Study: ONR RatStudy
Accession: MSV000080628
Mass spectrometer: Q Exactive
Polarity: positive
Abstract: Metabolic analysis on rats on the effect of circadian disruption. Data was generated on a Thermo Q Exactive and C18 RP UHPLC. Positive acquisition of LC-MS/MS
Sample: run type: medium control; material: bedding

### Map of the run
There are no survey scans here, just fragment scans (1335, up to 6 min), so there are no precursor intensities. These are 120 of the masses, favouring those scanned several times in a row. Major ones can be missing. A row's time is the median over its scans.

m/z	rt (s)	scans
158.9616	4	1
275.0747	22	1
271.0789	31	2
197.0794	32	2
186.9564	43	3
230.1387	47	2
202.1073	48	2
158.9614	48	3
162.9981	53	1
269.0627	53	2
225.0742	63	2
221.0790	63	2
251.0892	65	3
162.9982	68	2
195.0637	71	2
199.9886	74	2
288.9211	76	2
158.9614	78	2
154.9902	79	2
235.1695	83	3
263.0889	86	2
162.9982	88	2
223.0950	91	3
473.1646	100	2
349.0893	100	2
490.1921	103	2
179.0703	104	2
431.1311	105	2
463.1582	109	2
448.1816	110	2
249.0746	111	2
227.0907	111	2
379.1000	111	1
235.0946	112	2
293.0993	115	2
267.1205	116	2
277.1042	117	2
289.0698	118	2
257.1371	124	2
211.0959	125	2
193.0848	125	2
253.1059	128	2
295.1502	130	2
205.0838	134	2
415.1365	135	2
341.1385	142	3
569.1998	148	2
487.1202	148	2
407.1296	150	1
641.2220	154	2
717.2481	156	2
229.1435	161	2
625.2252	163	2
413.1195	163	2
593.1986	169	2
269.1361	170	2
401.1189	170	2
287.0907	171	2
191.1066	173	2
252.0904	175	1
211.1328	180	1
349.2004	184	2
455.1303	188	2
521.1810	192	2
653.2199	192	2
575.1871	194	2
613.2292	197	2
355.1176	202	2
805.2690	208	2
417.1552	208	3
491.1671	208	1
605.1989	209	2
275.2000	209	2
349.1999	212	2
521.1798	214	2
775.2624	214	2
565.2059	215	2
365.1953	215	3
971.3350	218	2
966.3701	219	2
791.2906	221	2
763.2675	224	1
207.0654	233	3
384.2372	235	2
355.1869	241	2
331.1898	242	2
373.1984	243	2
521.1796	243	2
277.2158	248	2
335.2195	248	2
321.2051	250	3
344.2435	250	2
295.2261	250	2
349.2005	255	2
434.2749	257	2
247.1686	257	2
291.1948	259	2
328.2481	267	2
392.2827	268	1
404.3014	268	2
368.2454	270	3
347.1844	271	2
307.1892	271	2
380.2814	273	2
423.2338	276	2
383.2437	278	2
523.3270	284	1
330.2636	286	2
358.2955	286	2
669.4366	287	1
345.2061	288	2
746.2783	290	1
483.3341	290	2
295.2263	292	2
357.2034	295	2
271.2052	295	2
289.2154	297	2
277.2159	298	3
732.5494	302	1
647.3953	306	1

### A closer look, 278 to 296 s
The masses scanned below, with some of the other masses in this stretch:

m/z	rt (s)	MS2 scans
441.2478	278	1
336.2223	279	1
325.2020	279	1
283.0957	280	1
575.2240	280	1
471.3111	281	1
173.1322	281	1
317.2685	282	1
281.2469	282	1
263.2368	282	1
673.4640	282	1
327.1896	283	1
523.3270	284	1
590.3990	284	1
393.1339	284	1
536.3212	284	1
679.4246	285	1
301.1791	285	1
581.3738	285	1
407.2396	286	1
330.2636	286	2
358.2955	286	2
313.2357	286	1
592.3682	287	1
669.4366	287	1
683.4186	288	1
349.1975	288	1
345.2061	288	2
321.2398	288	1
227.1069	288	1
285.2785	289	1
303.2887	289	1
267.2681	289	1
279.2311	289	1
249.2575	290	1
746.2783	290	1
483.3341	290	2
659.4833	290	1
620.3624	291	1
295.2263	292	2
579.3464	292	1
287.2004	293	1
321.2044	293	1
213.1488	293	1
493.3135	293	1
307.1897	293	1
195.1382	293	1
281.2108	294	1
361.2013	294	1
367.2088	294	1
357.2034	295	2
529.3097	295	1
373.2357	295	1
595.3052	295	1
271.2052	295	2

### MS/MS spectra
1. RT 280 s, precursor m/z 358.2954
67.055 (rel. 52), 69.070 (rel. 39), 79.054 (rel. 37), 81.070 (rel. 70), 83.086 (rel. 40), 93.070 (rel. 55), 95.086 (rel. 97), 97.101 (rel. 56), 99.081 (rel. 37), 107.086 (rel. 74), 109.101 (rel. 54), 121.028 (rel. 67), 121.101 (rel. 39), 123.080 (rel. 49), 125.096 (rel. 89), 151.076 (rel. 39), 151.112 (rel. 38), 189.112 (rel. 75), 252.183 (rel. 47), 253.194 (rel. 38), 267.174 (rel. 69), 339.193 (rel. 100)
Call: Tentative composition C20H40NO4+. Another ion of the same compound would help confirm this. Estimated probability 0.89.
Fragment ions: m/z 67.055 C5H7+; m/z 69.070 C5H9+; m/z 79.054 C6H7+; m/z 81.070 C6H9+; m/z 83.086 C6H11+; m/z 93.070 C7H9+; m/z 95.086 C7H11+; m/z 97.101 C7H13+; m/z 99.081 C6H11O+; m/z 107.086 C8H11+; m/z 109.101 C8H13+; m/z 121.028 C7H5O2+; m/z 121.101 C9H13+; m/z 123.080 C8H11O+; m/z 125.096 C8H13O+; m/z 151.076 C9H11O2+; m/z 151.112 C10H15O+; m/z 189.112 C9H17O4+ (loss of C11H23N)

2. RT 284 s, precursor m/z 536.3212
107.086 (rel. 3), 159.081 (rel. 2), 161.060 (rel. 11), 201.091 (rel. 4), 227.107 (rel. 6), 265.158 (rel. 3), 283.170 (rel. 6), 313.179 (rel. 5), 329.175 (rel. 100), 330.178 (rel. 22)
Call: Tentative composition C29H46NO8+. Estimated probability 0.63.
Fragment ions: m/z 161.060 C10H9O2+; m/z 227.107 C15H15O2+; m/z 283.170 C19H23O2+; m/z 313.179 C20H25O3+; m/z 329.175 C20H25O4+

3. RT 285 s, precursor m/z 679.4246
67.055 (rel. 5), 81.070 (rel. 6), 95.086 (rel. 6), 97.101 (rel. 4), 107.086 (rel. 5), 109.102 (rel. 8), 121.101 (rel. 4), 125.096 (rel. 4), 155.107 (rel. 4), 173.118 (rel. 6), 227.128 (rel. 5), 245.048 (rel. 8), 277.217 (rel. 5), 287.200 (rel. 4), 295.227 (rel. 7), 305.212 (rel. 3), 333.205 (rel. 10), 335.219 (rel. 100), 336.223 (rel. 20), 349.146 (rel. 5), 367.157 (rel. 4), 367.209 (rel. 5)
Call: Fragments with one fitting formula: 173.118 C9H17O3+, 109.102 C8H13+, 95.086 C7H11+, 81.070 C6H9+, 67.055 C5H7+.

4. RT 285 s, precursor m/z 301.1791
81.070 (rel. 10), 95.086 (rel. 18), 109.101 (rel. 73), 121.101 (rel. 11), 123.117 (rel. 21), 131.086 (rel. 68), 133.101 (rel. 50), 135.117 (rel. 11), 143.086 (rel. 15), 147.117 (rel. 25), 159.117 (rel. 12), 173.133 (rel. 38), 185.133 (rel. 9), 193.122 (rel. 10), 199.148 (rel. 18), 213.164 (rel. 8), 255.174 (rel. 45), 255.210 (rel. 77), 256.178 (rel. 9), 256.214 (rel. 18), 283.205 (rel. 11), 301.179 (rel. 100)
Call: C19H25O3+; most likely C19H24O3 as [M+H]+. No structure assigned. Estimated probability 0.92.
Candidates for C19H24O3 [M+H]+, with the chance of each: Angustanoic acid G, CC(=O)c1ccc2c(c1)CCC1C(C)(C(=O)O)CCCC21C, p=49%; not listed, p=51%
Fragment ions: m/z 81.070 C6H9+; m/z 95.086 C7H11+; m/z 109.101 C8H13+ (loss of C11H12O3); m/z 121.101 C9H13+ (loss of C10H12O3); m/z 123.117 C9H15+ (loss of C10H10O3); m/z 131.086 C10H11+ (loss of C9H14O3); m/z 133.101 C10H13+ (loss of C9H12O3); m/z 135.117 C10H15+ (loss of C9H10O3); m/z 143.086 C11H11+ (loss of C8H14O3); m/z 147.117 C11H15+ (loss of C8H10O3); m/z 159.117 C12H15+ (loss of C7H10O3); m/z 173.133 C13H17+ (loss of C6H8O3); m/z 185.133 C14H17+ (loss of C5H8O3); m/z 193.122 C12H17O2+ (loss of C7H8O); m/z 199.148 C15H19+ (loss of C4H6O3); m/z 213.164 C16H21+ (loss of C3H4O3); m/z 255.174 C18H23O+ (loss of CH2O2); m/z 301.179 precursor

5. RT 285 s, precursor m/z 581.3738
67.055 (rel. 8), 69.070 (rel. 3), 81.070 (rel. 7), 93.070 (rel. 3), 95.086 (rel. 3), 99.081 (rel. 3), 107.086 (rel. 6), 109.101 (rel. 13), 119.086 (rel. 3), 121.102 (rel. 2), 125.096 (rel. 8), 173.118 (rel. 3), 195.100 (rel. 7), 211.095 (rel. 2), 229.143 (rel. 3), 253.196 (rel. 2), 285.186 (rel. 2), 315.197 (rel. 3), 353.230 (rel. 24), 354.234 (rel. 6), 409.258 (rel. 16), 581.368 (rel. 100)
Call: Fragments with one fitting formula: 173.118 C9H17O3+, 125.096 C8H13O+, 121.102 C9H13+, 119.086 C9H11+, 109.101 C8H13+, 107.086 C8H11+, 99.081 C6H11O+, 95.086 C7H11+, 93.070 C7H9+, 81.070 C6H9+, 69.070 C5H9+, 67.055 C5H7+.

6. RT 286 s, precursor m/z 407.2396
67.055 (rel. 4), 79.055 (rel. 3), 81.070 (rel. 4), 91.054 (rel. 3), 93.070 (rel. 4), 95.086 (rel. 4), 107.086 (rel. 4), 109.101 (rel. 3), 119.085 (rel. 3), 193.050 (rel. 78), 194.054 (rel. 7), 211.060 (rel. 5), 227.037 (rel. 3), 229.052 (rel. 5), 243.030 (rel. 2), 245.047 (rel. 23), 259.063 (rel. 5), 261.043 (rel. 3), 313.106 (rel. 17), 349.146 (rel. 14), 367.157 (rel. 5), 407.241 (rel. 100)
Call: Tentative composition C21H36NaO6+. Estimated probability 0.53.
Fragment ions: m/z 67.055 C5H7+; m/z 81.070 C6H9+; m/z 91.054 C7H7+; m/z 93.070 C7H9+; m/z 95.086 C7H11+; m/z 107.086 C8H11+; m/z 119.085 C9H11+; m/z 193.050 C10H9O4+; m/z 211.060 C10H11O5+; m/z 407.241 precursor

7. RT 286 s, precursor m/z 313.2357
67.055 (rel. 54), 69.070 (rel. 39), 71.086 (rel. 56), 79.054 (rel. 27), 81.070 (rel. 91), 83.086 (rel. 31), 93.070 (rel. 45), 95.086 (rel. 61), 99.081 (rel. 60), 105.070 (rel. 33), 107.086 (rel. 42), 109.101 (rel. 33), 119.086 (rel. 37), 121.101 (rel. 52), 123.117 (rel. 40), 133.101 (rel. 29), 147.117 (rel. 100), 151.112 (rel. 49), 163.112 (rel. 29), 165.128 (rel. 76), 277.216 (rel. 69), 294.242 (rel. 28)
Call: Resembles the [M+H]+ spectrum of FA 18:3;O (m/z 295.2268); the precursor differs by +H2O. That gives C18H33O4+. Reads as water added: a hydrated form, or a less dehydrated ion of the same compound. The scaffold is a hypothesis.
Fragment ions: m/z 67.055 C5H7+; m/z 69.070 C5H9+; m/z 71.086 C5H11+; m/z 79.054 C6H7+; m/z 81.070 C6H9+; m/z 83.086 C6H11+; m/z 93.070 C7H9+; m/z 95.086 C7H11+; m/z 99.081 C6H11O+; m/z 105.070 C8H9+; m/z 107.086 C8H11+; m/z 109.101 C8H13+; m/z 119.086 C9H11+; m/z 121.101 C9H13+ (loss of C9H20O4); m/z 123.117 C9H15+ (loss of C9H18O4); m/z 133.101 C10H13+; m/z 147.117 C11H15+; m/z 151.112 C10H15O+ (loss of C8H18O3); m/z 163.112 C11H15O+; m/z 165.128 C11H17O+ (loss of C7H16O3); m/z 277.216 C18H29O2+ (loss of 2 H2O)

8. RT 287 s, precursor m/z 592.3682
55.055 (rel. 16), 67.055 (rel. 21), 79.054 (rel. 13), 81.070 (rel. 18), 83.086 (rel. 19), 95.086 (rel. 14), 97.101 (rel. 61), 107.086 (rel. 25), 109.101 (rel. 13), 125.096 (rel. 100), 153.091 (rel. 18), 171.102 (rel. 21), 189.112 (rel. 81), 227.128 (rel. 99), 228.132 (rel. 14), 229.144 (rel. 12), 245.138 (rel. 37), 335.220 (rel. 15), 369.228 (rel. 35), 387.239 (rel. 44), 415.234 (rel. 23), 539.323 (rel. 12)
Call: C29H54NO11+; most likely C29H50O11 as [M+NH4]+. No structure assigned. Estimated probability 0.98.
Fragment ions: m/z 55.055 C4H7+; m/z 67.055 C5H7+; m/z 79.054 C6H7+; m/z 81.070 C6H9+; m/z 83.086 C6H11+; m/z 95.086 C7H11+; m/z 97.101 C7H13+; m/z 107.086 C8H11+; m/z 109.101 C8H13+; m/z 125.096 C8H13O+; m/z 153.091 C9H13O2+; m/z 171.102 C9H15O3+; m/z 189.112 C9H17O4+; m/z 227.128 C12H19O4+; m/z 229.144 C12H21O4+; m/z 245.138 C12H21O5+; m/z 369.228 C20H33O6+; m/z 387.239 C20H35O7+; m/z 415.234 C21H35O8+ (loss of C8H19NO3); m/z 539.323 C29H47O9+ (loss of 2 H2O + NH3)

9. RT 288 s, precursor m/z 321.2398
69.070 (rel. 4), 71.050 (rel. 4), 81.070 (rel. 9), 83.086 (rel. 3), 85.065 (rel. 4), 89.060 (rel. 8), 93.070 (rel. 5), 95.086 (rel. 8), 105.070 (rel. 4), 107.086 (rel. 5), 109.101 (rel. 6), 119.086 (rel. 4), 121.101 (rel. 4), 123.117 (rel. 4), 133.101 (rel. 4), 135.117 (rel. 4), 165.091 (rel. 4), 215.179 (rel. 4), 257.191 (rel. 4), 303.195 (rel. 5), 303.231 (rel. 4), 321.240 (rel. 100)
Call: Tentative composition C18H34NaO3+. This spectrum alone may not be enough to confirm it. Estimated probability 0.66.
Fragment ions: m/z 69.070 C5H9+; m/z 71.050 C4H7O+; m/z 81.070 C6H9+; m/z 83.086 C6H11+; m/z 85.065 C5H9O+; m/z 93.070 C7H9+; m/z 95.086 C7H11+; m/z 105.070 C8H9+; m/z 107.086 C8H11+; m/z 109.101 C8H13+; m/z 119.086 C9H11+; m/z 121.101 C9H13+; m/z 123.117 C9H15+ (loss of C9H19NaO3); m/z 133.101 C10H13+; m/z 135.117 C10H15+; m/z 215.179 C16H23+; m/z 303.231 C18H32NaO2+ (loss of H2O); m/z 321.240 precursor

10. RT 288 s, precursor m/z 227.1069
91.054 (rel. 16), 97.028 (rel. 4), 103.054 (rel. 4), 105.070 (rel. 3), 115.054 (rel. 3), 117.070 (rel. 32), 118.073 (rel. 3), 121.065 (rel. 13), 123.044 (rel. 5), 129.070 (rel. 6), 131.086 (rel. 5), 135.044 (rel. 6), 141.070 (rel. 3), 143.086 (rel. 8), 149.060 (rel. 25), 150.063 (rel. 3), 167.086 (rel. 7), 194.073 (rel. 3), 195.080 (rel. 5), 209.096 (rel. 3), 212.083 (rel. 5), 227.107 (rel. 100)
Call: The ion is C15H15O2+. Estimated probability 1.00. Class: Stilbenes.
Fragment ions: m/z 91.054 C7H7+ (loss of C8H8O2); m/z 97.028 C5H5O2+ (loss of C10H10); m/z 103.054 C8H7+ (loss of C7H8O2); m/z 105.070 C8H9+ (loss of C7H6O2); m/z 115.054 C9H7+ (loss of C6H8O2); m/z 117.070 C9H9+ (loss of C6H6O2); m/z 121.065 C8H9O+ (loss of C7H6O); m/z 123.044 C7H7O2+ (loss of C8H8); m/z 129.070 C10H9+ (loss of C5H6O2); m/z 131.086 C10H11+ (loss of C5H4O2); m/z 135.044 C8H7O2+ (loss of C7H8); m/z 141.070 C11H9+ (loss of C4H6O2); m/z 143.086 C11H11+ (loss of C4H4O2); m/z 149.060 C9H9O2+ (loss of C6H6); m/z 167.086 C13H11+ (loss of C2H4O2); m/z 194.073 C14H10O+•; m/z 195.080 C14H11O+ (loss of CH4O); m/z 209.096 C15H13O+ (loss of H2O); m/z 212.083 C14H12O2+•; m/z 227.107 precursor

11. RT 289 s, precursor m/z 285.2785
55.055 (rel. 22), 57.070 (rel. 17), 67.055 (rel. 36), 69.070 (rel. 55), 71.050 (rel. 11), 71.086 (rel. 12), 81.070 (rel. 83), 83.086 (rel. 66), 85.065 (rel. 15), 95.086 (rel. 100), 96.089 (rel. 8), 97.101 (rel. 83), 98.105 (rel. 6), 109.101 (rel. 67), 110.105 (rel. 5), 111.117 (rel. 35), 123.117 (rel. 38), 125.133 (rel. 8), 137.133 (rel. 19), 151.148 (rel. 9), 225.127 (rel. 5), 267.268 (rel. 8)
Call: The ion is C18H37O2+. Estimated probability 1.00.
Fragment ions: m/z 55.055 C4H7+; m/z 57.070 C4H9+; m/z 67.055 C5H7+; m/z 69.070 C5H9+; m/z 71.050 C4H7O+; m/z 71.086 C5H11+; m/z 81.070 C6H9+; m/z 83.086 C6H11+; m/z 85.065 C5H9O+; m/z 95.086 C7H11+; m/z 97.101 C7H13+ (loss of C11H24O2); m/z 109.101 C8H13+; m/z 111.117 C8H15+ (loss of C10H22O2); m/z 123.117 C9H15+; m/z 125.133 C9H17+ (loss of C9H20O2); m/z 137.133 C10H17+; m/z 151.148 C11H19+; m/z 267.268 C18H35O+ (loss of H2O)

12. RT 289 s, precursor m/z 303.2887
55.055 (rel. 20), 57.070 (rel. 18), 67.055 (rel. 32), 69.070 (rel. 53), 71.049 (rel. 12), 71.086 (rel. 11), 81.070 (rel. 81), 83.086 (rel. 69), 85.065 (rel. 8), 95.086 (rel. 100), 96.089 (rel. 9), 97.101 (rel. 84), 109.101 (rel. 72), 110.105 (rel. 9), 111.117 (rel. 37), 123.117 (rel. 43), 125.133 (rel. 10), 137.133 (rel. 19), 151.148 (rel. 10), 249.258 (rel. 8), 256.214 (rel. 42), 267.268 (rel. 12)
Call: Level 3: related to the [M+H-H2O]+ ion of 9,10-Dihydroxystearic acid, CCCCCCCCC(O)C(O)CCCCCCCC(=O)O, with +H4 (+4.0313 Da). That gives C18H39O3+. The formula is firmer than the structure.
Fragment ions: m/z 55.055 C4H7+; m/z 57.070 C4H9+; m/z 67.055 C5H7+; m/z 69.070 C5H9+; m/z 71.086 C5H11+; m/z 81.070 C6H9+; m/z 83.086 C6H11+; m/z 95.086 C7H11+; m/z 97.101 C7H13+; m/z 109.101 C8H13+; m/z 111.117 C8H15+; m/z 123.117 C9H15+; m/z 137.133 C10H17+; m/z 151.148 C11H19+; m/z 249.258 C18H33+ (loss of 3 H2O); m/z 267.268 C18H35O+ (loss of 2 H2O)

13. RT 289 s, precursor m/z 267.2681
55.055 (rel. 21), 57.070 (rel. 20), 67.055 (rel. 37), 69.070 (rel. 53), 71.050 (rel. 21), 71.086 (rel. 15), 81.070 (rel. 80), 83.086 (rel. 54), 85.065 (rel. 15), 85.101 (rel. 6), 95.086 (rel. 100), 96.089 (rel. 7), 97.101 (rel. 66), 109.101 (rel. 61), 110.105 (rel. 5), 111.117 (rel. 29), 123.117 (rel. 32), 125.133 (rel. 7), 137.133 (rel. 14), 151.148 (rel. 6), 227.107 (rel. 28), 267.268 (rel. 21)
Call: The ion is C18H35O+. Estimated probability 1.00.
Fragment ions: m/z 55.055 C4H7+; m/z 57.070 C4H9+; m/z 67.055 C5H7+; m/z 69.070 C5H9+ (loss of C13H26O); m/z 71.050 C4H7O+ (loss of C14H28); m/z 71.086 C5H11+ (loss of C13H24O); m/z 81.070 C6H9+ (loss of C12H26O); m/z 83.086 C6H11+ (loss of C12H24O); m/z 85.065 C5H9O+ (loss of C13H26); m/z 85.101 C6H13+ (loss of C12H22O); m/z 95.086 C7H11+ (loss of C11H24O); m/z 97.101 C7H13+ (loss of C11H22O); m/z 109.101 C8H13+ (loss of C10H22O); m/z 111.117 C8H15+ (loss of C10H20O); m/z 123.117 C9H15+ (loss of C9H20O); m/z 125.133 C9H17+ (loss of C9H18O); m/z 137.133 C10H17+ (loss of C8H18O); m/z 151.148 C11H19+ (loss of C7H16O); m/z 267.268 precursor

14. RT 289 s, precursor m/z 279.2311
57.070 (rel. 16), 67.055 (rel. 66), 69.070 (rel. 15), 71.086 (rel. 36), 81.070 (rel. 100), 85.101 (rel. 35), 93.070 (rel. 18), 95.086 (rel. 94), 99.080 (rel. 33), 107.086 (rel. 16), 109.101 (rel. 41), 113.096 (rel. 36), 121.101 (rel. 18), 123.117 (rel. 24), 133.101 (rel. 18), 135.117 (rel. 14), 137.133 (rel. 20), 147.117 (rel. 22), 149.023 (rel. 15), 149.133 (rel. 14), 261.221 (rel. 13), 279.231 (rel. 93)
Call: The ion is C18H31O2+. Estimated probability 1.00.
Fragment ions: m/z 57.070 C4H9+; m/z 67.055 C5H7+; m/z 69.070 C5H9+; m/z 71.086 C5H11+; m/z 81.070 C6H9+ (loss of C12H22O2); m/z 85.101 C6H13+ (loss of C12H18O2); m/z 93.070 C7H9+ (loss of C11H22O2); m/z 95.086 C7H11+ (loss of C11H20O2); m/z 99.080 C6H11O+ (loss of C12H20O); m/z 107.086 C8H11+ (loss of C10H20O2); m/z 109.101 C8H13+ (loss of C10H18O2); m/z 113.096 C7H13O+ (loss of C11H18O); m/z 121.101 C9H13+ (loss of C9H18O2); m/z 123.117 C9H15+ (loss of C9H16O2); m/z 133.101 C10H13+ (loss of C8H18O2); m/z 135.117 C10H15+ (loss of C8H16O2); m/z 137.133 C10H17+ (loss of C8H14O2); m/z 147.117 C11H15+ (loss of C7H16O2); m/z 149.133 C11H17+ (loss of C7H14O2); m/z 261.221 C18H29O+ (loss of H2O); m/z 279.231 precursor

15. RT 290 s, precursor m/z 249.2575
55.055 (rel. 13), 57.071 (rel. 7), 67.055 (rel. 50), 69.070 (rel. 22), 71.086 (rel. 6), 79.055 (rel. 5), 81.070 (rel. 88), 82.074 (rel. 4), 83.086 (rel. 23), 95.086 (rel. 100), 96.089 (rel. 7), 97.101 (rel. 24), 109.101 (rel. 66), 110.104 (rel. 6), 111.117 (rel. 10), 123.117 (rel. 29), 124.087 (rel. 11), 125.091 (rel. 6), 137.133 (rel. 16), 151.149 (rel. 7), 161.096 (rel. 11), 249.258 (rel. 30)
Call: The ion is C18H33+. Estimated probability 1.00.
Fragment ions: m/z 55.055 C4H7+ (loss of C14H26); m/z 57.071 C4H9+ (loss of C14H24); m/z 67.055 C5H7+ (loss of C13H26); m/z 69.070 C5H9+ (loss of C13H24); m/z 71.086 C5H11+ (loss of C13H22); m/z 79.055 C6H7+ (loss of C12H26); m/z 81.070 C6H9+ (loss of C12H24); m/z 83.086 C6H11+ (loss of C12H22); m/z 95.086 C7H11+ (loss of C11H22); m/z 97.101 C7H13+ (loss of C11H20); m/z 109.101 C8H13+ (loss of C10H20); m/z 111.117 C8H15+ (loss of C10H18); m/z 123.117 C9H15+ (loss of C9H18); m/z 137.133 C10H17+ (loss of C8H16); m/z 151.149 C11H19+ (loss of C7H14); m/z 249.258 precursor

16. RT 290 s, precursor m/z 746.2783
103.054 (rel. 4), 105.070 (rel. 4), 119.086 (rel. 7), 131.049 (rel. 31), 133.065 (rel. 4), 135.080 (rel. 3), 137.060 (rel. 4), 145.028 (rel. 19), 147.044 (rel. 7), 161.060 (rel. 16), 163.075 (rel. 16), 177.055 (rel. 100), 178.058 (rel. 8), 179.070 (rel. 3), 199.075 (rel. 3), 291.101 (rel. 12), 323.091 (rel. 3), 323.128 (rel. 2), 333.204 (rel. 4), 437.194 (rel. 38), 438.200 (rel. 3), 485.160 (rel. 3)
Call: C40H44NO13+; most likely C40H40O13 as [M+NH4]+. No structure assigned. Estimated probability 0.96.
Candidates for C40H40O13 [M+NH4]+, with the chance of each: COc1cc(C=CC(=O)OCC=Cc2ccc(OC(COC(=O)C=Cc3ccc(O)c(OC)c3)C(O)c3ccc(O)c(OC)c3)c(OC)c2)ccc1O (in silico), p=22%; not listed, p=78%
Fragment ions: m/z 105.070 C8H9+; m/z 119.086 C9H11+; m/z 131.049 C9H7O+; m/z 133.065 C9H9O+; m/z 145.028 C9H5O2+; m/z 147.044 C9H7O2+; m/z 161.060 C10H9O2+; m/z 163.075 C10H11O2+; m/z 177.055 C10H9O3+; m/z 291.101 C19H15O3+; m/z 437.194 C26H29O6+

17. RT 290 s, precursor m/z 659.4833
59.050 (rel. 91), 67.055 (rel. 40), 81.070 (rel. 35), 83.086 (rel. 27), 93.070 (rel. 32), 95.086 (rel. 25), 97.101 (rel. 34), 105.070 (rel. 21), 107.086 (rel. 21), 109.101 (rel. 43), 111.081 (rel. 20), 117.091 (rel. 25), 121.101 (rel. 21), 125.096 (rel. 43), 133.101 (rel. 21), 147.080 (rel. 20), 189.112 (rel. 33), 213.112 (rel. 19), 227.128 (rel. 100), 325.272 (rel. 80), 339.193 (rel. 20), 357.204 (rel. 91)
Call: Fragments with one fitting formula: 133.101 C10H13+, 121.101 C9H13+, 111.081 C7H11O+, 109.101 C8H13+, 107.086 C8H11+, 105.070 C8H9+, 97.101 C7H13+, 95.086 C7H11+, 93.070 C7H9+, 83.086 C6H11+, 81.070 C6H9+, 67.055 C5H7+, 59.050 C3H7O+. Candidate ion formulas, none certain: C38H68NaO7+ 0.12.

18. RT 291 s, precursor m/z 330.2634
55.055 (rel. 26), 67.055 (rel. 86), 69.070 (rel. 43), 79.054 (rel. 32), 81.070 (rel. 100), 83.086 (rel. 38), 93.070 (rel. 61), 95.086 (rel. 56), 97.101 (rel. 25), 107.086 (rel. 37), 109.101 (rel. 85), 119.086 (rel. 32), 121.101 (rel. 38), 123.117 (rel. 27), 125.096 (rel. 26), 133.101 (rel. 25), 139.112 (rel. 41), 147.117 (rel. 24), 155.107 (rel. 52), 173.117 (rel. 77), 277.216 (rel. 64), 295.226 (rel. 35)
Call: C18H36NO4+; most likely C18H32O4 as [M+NH4]+. No structure assigned. Estimated probability 0.99.
Fragment ions: m/z 55.055 C4H7+; m/z 67.055 C5H7+; m/z 69.070 C5H9+; m/z 79.054 C6H7+; m/z 81.070 C6H9+; m/z 83.086 C6H11+; m/z 93.070 C7H9+; m/z 95.086 C7H11+; m/z 97.101 C7H13+; m/z 107.086 C8H11+; m/z 109.101 C8H13+; m/z 119.086 C9H11+; m/z 121.101 C9H13+; m/z 123.117 C9H15+; m/z 125.096 C8H13O+; m/z 133.101 C10H13+; m/z 139.112 C9H15O+ (loss of C9H21NO3); m/z 147.117 C11H15+; m/z 155.107 C9H15O2+ (loss of C9H21NO2); m/z 173.117 C9H17O3+ (loss of C9H19NO); m/z 277.216 C18H29O2+ (loss of 2 H2O + NH3); m/z 295.226 C18H31O3+ (loss of H2O + NH3)

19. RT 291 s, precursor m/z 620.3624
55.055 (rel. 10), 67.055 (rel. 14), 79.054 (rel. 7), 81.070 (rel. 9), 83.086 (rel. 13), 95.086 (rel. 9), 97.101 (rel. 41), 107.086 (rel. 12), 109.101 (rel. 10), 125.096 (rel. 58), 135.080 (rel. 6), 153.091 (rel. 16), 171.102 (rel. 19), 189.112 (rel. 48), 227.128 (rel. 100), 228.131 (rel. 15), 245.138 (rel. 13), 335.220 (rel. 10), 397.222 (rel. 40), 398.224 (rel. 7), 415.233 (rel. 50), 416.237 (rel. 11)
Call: Tentative composition C30H54NO12+.
Fragment ions: m/z 55.055 C4H7+; m/z 67.055 C5H7+; m/z 79.054 C6H7+; m/z 81.070 C6H9+; m/z 83.086 C6H11+; m/z 95.086 C7H11+; m/z 97.101 C7H13+; m/z 107.086 C8H11+; m/z 109.101 C8H13+; m/z 125.096 C8H13O+; m/z 135.080 C9H11O+; m/z 153.091 C9H13O2+; m/z 171.102 C9H15O3+; m/z 189.112 C9H17O4+; m/z 227.128 C12H19O4+; m/z 245.138 C12H21O5+; m/z 335.220 C20H31O4+; m/z 397.222 C21H33O7+; m/z 415.233 C21H35O8+

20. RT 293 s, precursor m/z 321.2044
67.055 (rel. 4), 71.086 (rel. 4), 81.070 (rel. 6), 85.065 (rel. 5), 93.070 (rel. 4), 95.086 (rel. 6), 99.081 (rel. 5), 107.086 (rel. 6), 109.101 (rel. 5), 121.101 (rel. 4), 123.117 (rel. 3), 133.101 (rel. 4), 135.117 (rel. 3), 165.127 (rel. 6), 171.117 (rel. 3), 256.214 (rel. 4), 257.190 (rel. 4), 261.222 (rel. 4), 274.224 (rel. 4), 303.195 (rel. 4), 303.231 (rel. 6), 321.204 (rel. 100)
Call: Tentative composition C19H29O4+. Estimated probability 0.55.
Fragment ions: m/z 67.055 C5H7+; m/z 71.086 C5H11+; m/z 81.070 C6H9+; m/z 85.065 C5H9O+; m/z 93.070 C7H9+; m/z 95.086 C7H11+; m/z 99.081 C6H11O+; m/z 107.086 C8H11+; m/z 109.101 C8H13+; m/z 121.101 C9H13+; m/z 123.117 C9H15+ (loss of C10H14O4); m/z 133.101 C10H13+ (loss of C9H16O4); m/z 135.117 C10H15+ (loss of C9H14O4); m/z 165.127 C11H17O+ (loss of C8H12O3); m/z 171.117 C13H15+ (loss of C6H14O4); m/z 257.190 C18H25O+ (loss of CH2O2 + H2O); m/z 303.195 C19H27O3+ (loss of H2O); m/z 321.204 precursor

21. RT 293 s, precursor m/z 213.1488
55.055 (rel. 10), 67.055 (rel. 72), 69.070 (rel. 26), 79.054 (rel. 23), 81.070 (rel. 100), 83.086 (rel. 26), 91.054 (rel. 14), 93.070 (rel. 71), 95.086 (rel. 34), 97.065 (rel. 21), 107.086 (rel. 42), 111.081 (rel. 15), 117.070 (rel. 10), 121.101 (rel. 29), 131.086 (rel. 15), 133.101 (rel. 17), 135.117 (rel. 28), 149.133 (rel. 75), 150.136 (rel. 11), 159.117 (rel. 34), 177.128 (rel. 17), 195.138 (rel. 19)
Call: The ion is C12H21O3+. Estimated probability 1.00.
Candidates for C12H22O4 [M+H-H2O]+, with the chance of each: Dodecanedioic acid, O=C(O)CCCCCCCCCCC(=O)O, p=13%; not listed, p=87%
Fragment ions: m/z 55.055 C4H7+ (loss of C8H14O3); m/z 67.055 C5H7+ (loss of C7H14O3); m/z 69.070 C5H9+ (loss of C7H12O3); m/z 79.054 C6H7+ (loss of C6H14O3); m/z 81.070 C6H9+ (loss of C6H12O3); m/z 83.086 C6H11+ (loss of C6H10O3); m/z 91.054 C7H7+; m/z 93.070 C7H9+ (loss of C5H12O3); m/z 95.086 C7H11+ (loss of C5H10O3); m/z 97.065 C6H9O+ (loss of C6H12O2); m/z 107.086 C8H11+ (loss of C4H10O3); m/z 111.081 C7H11O+ (loss of C5H10O2); m/z 117.070 C9H9+; m/z 121.101 C9H13+ (loss of C3H8O3); m/z 131.086 C10H11+; m/z 133.101 C10H13+; m/z 135.117 C10H15+ (loss of C2H6O3); m/z 149.133 C11H17+ (loss of CH2O2 + H2O); m/z 159.117 C12H15+ (loss of 3 H2O); m/z 177.128 C12H17O+ (loss of 2 H2O); m/z 195.138 C12H19O2+ (loss of H2O)

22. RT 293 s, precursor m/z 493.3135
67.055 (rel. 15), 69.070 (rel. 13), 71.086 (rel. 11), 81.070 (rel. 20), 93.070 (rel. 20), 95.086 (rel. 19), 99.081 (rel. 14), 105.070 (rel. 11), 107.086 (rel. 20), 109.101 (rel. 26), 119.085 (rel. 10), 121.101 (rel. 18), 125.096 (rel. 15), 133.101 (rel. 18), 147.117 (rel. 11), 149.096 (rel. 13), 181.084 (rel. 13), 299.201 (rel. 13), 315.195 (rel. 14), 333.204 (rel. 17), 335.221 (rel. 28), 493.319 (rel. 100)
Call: Fragments with one fitting formula: 149.096 C10H13O+, 147.117 C11H15+, 133.101 C10H13+, 121.101 C9H13+, 119.085 C9H11+, 109.101 C8H13+, 107.086 C8H11+, 105.070 C8H9+, 99.081 C6H11O+, 95.086 C7H11+, 93.070 C7H9+, 81.070 C6H9+, 71.086 C5H11+, 69.070 C5H9+, 67.055 C5H7+.

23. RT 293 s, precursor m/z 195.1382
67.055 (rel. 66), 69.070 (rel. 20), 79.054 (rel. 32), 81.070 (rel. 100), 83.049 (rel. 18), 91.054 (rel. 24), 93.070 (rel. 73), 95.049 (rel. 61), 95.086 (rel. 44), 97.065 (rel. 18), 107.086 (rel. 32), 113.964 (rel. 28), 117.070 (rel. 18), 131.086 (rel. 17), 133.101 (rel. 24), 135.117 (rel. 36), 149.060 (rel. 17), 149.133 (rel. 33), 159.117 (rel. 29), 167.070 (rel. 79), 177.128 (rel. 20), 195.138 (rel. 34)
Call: The ion is C12H19O2+. Estimated probability 1.00.
Fragment ions: m/z 67.055 C5H7+ (loss of C7H12O2); m/z 69.070 C5H9+ (loss of C7H10O2); m/z 79.054 C6H7+ (loss of C6H12O2); m/z 81.070 C6H9+ (loss of C6H10O2); m/z 83.049 C5H7O+ (loss of C7H12O); m/z 91.054 C7H7+ (loss of C5H12O2); m/z 93.070 C7H9+ (loss of C5H10O2); m/z 95.049 C6H7O+ (loss of C6H12O); m/z 95.086 C7H11+ (loss of C5H8O2); m/z 97.065 C6H9O+ (loss of C6H10O); m/z 107.086 C8H11+ (loss of C4H8O2); m/z 117.070 C9H9+; m/z 131.086 C10H11+; m/z 133.101 C10H13+ (loss of C2H6O2); m/z 135.117 C10H15+ (loss of C2H4O2); m/z 149.133 C11H17+ (loss of CH2O2); m/z 159.117 C12H15+ (loss of 2 H2O); m/z 177.128 C12H17O+ (loss of H2O); m/z 195.138 precursor

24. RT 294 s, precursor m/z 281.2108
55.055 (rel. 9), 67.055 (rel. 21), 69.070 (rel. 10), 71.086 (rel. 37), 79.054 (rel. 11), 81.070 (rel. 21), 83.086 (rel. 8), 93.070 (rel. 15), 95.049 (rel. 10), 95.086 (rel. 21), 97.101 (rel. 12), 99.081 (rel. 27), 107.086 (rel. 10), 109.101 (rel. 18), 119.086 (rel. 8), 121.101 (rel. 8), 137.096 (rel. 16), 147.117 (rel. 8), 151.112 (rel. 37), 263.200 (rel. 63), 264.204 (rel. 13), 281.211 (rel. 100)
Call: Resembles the [M+H]+ spectrum of FA 18:3;O (m/z 295.2268); the precursor differs by -CH2. Formula C17H28O3, [M+H]+. Likely change: one CH2 fewer (demethylated form or lower homolog). The link is tentative.
Fragment ions: m/z 55.055 C4H7+; m/z 67.055 C5H7+; m/z 69.070 C5H9+; m/z 71.086 C5H11+; m/z 79.054 C6H7+; m/z 81.070 C6H9+; m/z 83.086 C6H11+ (loss of C11H18O3); m/z 93.070 C7H9+ (loss of C10H20O3); m/z 95.049 C6H7O+ (loss of C11H22O2); m/z 95.086 C7H11+ (loss of C10H18O3); m/z 97.101 C7H13+ (loss of C10H16O3); m/z 99.081 C6H11O+ (loss of C11H18O2); m/z 107.086 C8H11+ (loss of C9H18O3); m/z 109.101 C8H13+ (loss of C9H16O3); m/z 119.086 C9H11+ (loss of C8H18O3); m/z 121.101 C9H13+ (loss of C8H16O3); m/z 137.096 C9H13O+ (loss of C8H16O2); m/z 147.117 C11H15+ (loss of C6H14O3); m/z 151.112 C10H15O+ (loss of C7H14O2); m/z 263.200 C17H27O2+ (loss of H2O); m/z 281.211 precursor

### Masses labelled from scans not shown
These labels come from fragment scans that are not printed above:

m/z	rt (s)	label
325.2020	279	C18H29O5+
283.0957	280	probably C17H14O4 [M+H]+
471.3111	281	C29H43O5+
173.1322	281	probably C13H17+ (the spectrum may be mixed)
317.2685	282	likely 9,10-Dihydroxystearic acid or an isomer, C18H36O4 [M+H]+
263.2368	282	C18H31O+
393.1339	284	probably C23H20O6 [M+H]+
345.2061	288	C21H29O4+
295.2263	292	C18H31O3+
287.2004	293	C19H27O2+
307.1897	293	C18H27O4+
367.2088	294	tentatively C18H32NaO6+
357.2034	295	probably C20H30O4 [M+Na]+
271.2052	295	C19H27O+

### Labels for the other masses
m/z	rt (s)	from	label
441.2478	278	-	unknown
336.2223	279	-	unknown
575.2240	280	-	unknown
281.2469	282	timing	probably [M+H-2H2O]+ of the molecule that gives 317.2685 (likely 9,10-Dihydroxystearic acid or an isomer)
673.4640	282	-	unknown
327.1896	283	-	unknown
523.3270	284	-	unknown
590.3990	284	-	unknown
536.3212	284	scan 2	tentatively C29H46NO8+
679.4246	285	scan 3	unknown
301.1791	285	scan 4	probably C19H24O3 [M+H]+
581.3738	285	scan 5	unknown
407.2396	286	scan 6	tentatively C21H36NaO6+
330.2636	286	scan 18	probably C18H32O4 [M+NH4]+
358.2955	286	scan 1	tentatively C20H40NO4+
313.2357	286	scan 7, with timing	probably [M+H]+ of the molecule that gives 330.2636 (C18H32O4)
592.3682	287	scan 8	probably C29H50O11 [M+NH4]+
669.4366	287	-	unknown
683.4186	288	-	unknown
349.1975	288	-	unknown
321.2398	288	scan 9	tentatively C18H34NaO3+
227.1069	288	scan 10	C15H15O2+
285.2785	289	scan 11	C18H37O2+
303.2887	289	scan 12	C18H39O3+
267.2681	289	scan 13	C18H35O+
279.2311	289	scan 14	C18H31O2+
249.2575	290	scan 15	C18H33+
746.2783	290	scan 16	probably C40H40O13 [M+NH4]+
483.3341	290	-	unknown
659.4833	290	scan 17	unknown
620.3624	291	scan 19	tentatively C30H54NO12+
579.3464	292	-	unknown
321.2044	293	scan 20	tentatively C19H29O4+
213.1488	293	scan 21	C12H21O3+
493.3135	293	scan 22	unknown
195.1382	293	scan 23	C12H19O2+
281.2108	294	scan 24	probably C17H28O3 [M+H]+
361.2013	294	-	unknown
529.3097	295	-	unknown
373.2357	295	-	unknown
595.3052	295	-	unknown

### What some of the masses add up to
- At 282 s, 2 masses probably come from one molecule, likely 9,10-Dihydroxystearic acid or an isomer (C18H36O4): 317.2685 [M+H]+ and 281.2469 [M+H-2H2O]+.
- At 286 s, 2 masses probably come from one molecule, C18H32O4: 330.2636 [M+NH4]+ and 313.2357 [M+H]+.